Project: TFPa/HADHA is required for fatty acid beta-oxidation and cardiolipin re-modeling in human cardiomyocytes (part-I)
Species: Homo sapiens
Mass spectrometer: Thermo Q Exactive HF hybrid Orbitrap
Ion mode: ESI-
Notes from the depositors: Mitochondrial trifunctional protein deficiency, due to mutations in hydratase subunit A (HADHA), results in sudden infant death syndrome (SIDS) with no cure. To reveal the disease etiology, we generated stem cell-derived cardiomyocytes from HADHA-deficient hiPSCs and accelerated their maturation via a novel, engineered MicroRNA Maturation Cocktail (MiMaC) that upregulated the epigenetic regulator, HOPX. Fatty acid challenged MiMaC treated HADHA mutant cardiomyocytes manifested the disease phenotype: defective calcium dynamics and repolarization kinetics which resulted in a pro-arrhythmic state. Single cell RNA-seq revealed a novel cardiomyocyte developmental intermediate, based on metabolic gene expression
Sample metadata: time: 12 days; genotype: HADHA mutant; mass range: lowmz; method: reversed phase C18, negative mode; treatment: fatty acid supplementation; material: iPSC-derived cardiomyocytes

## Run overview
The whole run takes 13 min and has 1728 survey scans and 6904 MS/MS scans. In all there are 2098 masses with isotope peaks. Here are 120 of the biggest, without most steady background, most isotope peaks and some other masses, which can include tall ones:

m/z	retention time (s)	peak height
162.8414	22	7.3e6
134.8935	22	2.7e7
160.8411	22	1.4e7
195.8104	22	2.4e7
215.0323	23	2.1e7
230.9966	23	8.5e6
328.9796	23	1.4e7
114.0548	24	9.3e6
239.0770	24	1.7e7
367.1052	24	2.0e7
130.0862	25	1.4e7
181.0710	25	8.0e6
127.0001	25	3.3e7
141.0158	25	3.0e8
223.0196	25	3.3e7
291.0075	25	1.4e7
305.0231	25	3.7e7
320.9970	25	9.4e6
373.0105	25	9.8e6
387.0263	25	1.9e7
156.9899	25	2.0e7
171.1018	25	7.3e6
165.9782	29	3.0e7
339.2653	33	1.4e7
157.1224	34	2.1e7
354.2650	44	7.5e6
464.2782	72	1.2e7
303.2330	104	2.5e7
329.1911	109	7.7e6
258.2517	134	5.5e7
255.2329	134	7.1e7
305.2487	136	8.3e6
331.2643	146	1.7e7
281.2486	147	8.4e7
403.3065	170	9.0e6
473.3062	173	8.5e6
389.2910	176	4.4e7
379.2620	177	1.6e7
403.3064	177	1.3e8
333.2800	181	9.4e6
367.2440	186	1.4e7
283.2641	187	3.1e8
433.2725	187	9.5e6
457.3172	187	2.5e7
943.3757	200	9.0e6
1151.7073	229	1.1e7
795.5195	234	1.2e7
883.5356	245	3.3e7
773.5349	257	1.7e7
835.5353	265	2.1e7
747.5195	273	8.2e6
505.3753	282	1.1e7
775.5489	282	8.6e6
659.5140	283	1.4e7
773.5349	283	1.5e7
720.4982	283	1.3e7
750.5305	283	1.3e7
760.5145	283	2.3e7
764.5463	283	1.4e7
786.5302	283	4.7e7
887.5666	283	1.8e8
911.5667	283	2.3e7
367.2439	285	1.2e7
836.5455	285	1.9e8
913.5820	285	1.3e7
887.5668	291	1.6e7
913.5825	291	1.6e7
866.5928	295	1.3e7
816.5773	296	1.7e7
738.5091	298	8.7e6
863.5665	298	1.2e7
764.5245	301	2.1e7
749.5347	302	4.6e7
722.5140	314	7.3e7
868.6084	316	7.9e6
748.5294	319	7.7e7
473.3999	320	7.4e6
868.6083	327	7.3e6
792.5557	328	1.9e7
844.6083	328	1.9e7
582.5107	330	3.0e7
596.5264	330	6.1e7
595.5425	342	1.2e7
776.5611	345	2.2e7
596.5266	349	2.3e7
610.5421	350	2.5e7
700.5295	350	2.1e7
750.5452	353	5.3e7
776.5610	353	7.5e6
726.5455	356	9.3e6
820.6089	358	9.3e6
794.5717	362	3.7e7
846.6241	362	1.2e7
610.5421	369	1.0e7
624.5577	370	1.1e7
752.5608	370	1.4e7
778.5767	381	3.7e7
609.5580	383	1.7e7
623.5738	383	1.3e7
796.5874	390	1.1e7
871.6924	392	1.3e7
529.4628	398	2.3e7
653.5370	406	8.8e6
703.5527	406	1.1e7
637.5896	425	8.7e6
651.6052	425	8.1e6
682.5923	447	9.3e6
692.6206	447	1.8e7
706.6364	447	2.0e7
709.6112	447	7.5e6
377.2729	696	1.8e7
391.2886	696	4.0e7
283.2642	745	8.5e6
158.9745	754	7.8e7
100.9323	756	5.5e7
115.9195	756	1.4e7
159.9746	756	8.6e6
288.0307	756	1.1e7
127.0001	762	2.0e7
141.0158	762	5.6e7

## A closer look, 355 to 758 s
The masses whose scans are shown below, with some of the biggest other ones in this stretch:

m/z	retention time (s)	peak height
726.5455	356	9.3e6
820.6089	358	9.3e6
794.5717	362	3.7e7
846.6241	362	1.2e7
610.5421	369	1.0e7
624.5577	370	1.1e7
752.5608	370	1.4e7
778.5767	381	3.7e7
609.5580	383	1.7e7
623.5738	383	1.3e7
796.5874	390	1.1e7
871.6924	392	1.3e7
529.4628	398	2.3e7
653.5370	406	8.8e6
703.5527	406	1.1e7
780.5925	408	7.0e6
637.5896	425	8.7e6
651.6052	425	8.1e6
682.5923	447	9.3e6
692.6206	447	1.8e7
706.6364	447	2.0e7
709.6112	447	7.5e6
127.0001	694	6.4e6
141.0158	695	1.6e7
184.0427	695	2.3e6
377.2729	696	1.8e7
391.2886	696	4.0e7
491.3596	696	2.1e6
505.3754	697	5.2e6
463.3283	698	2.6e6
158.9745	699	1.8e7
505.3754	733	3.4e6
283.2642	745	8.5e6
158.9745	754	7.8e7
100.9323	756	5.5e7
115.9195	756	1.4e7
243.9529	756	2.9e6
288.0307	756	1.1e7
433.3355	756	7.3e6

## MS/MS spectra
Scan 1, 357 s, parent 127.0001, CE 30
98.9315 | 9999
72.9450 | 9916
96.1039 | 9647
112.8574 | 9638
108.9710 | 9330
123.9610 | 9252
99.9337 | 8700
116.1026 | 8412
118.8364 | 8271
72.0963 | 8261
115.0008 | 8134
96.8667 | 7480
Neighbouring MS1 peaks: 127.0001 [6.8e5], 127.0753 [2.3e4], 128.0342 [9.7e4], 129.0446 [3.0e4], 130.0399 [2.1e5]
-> Likely inorganic or metal-containing ion.

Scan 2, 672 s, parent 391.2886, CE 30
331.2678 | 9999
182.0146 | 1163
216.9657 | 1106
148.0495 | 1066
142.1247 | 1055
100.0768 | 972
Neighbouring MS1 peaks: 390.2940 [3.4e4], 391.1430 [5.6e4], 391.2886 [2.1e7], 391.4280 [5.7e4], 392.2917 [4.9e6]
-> Mass differences fit C2H4O2 to 331.2678. Candidate ion formulas, none certain: C21H43O4S-, score 0.10. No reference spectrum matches.

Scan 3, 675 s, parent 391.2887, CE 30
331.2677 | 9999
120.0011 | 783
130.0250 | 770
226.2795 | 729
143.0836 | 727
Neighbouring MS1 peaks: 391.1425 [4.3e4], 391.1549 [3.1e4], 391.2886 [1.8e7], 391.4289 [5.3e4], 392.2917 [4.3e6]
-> Mass differences fit C2H4O2 to 331.2677. Candidate ion formulas, none certain: C21H43O4S-, score 0.17. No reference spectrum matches.

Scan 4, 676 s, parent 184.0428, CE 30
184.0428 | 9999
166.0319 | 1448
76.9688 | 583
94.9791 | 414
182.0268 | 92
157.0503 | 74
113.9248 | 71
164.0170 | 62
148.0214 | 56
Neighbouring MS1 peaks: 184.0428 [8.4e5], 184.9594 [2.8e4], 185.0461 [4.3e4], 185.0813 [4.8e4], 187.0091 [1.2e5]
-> Mass differences fit H2O to 166.0319. No formula scored well. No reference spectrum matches.

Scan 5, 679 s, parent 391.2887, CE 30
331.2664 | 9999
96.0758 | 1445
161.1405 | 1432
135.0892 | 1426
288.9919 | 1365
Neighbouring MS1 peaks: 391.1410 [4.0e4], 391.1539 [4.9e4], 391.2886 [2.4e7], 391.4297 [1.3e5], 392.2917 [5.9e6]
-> Mass differences fit C2H4O2 to 331.2664. No formula scored well. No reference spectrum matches.

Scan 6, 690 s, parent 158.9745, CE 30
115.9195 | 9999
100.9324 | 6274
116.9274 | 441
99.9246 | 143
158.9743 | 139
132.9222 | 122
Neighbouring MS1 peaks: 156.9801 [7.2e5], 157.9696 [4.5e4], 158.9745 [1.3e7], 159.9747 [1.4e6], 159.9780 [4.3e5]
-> Likely inorganic or metal-containing ion.

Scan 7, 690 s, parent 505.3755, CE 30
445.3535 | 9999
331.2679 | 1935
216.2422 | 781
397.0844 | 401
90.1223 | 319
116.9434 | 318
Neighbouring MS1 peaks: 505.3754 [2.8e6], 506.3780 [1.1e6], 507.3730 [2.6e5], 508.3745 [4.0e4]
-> Composition C27H53O8-; not identified further. This scan alone may not settle the call.
Assigned peaks:
445.3535: C25H49O6- loss of C2H4O2

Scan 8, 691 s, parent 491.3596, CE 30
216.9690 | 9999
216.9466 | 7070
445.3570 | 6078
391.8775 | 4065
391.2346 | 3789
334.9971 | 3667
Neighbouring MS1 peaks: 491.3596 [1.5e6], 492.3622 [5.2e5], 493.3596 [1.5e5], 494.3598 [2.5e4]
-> Ion formula probably C26H51O8-. This scan alone may not settle the call. Some main peaks are unassigned, so the spectrum may be mixed.

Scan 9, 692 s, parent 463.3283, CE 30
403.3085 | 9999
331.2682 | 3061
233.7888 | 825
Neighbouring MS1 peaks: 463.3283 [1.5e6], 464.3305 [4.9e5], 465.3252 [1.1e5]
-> Composition C24H47O8-; not identified further. This scan alone may not settle the call.

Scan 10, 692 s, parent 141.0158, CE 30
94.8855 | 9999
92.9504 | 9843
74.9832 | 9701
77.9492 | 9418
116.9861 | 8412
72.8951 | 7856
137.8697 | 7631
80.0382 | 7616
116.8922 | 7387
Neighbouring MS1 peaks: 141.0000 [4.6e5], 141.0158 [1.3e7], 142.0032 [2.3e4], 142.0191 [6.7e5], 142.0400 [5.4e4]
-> Likely inorganic or metal-containing ion.

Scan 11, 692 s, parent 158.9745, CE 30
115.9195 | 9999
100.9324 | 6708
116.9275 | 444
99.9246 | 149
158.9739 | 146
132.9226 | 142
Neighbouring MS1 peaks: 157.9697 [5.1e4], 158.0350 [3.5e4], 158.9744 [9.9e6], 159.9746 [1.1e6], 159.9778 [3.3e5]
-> Likely inorganic or metal-containing ion.

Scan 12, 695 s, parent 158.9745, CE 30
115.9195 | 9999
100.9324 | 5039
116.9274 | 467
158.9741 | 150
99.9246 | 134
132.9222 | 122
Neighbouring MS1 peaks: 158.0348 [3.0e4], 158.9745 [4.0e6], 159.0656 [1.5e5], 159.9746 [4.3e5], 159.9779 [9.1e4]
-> Likely inorganic or metal-containing ion.

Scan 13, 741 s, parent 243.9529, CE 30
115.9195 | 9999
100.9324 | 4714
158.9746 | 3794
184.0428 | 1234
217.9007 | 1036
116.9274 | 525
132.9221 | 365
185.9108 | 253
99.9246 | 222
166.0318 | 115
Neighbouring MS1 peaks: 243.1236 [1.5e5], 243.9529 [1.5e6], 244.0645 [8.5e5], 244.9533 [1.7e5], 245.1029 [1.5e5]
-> Likely inorganic or metal-containing ion.

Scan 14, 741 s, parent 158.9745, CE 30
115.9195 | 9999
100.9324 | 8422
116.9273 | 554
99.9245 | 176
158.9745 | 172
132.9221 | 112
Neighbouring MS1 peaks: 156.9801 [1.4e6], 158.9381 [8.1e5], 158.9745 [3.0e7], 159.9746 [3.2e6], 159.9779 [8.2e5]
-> Likely inorganic or metal-containing ion.

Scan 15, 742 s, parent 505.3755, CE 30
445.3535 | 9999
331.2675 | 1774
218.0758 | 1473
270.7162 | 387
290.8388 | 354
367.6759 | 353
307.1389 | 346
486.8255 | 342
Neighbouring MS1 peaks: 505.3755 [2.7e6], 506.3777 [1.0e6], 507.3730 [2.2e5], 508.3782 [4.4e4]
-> Ion formula probably C27H53O8-.
Assigned peaks:
445.3535: C25H49O6- loss of C2H4O2

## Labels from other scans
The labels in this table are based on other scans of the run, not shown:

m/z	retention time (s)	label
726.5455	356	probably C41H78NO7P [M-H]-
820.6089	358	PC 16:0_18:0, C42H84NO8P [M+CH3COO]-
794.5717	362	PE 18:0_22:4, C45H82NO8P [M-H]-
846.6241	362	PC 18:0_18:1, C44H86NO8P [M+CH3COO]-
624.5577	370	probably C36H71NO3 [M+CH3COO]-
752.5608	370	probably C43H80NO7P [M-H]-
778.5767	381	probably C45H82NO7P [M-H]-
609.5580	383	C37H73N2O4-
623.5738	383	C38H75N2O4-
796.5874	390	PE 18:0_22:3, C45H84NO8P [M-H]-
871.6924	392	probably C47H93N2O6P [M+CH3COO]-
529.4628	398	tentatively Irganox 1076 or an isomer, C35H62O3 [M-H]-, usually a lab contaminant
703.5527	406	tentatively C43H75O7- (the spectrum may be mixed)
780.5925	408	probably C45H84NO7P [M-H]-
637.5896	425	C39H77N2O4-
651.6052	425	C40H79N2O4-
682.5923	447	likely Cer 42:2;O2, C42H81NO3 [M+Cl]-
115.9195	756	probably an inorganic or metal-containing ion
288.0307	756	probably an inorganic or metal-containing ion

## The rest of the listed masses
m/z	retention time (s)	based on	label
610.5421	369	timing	probably [M+HCOO]- of the molecule that gives 624.5577 (C36H71NO3)
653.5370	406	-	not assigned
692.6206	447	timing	probably [M+HCOO]- of the molecule that gives 682.5923 (likely Cer 42:2;O2)
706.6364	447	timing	probably [M+CH3COO]- of the molecule that gives 682.5923 (likely Cer 42:2;O2)
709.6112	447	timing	probably [M+NO3]- of the molecule that gives 682.5923 (likely Cer 42:2;O2)
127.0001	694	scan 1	probably an inorganic or metal-containing ion
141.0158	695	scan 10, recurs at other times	probably an inorganic or metal-containing ion (perhaps background, or a peak's tail)
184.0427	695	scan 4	not assigned
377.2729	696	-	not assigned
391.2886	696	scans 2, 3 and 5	not assigned
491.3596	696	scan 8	tentatively C26H51O8- (the spectrum may be mixed)
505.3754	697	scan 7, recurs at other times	probably C27H53O8- (perhaps background, or a peak's tail)
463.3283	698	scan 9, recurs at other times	probably C24H47O8- (perhaps background, or a peak's tail)
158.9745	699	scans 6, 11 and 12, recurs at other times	probably an inorganic or metal-containing ion (perhaps background, or a peak's tail)
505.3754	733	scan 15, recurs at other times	tentatively C27H53O8- (perhaps background, or a peak's tail)
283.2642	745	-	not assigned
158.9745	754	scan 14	probably an inorganic or metal-containing ion
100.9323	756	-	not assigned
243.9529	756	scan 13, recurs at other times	probably an inorganic or metal-containing ion (perhaps background, or a peak's tail)
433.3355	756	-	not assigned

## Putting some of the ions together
- At 370 s, 2 masses probably come from one molecule, C36H71NO3: 624.5577 [M+CH3COO]- and 610.5421 [M+HCOO]-.
- At 447 s, 4 masses probably come from one molecule, likely Cer 42:2;O2 (C42H81NO3): 682.5923 [M+Cl]-, 692.6206 [M+HCOO]-, 706.6364 [M+CH3COO]- and 709.6112 [M+NO3]-.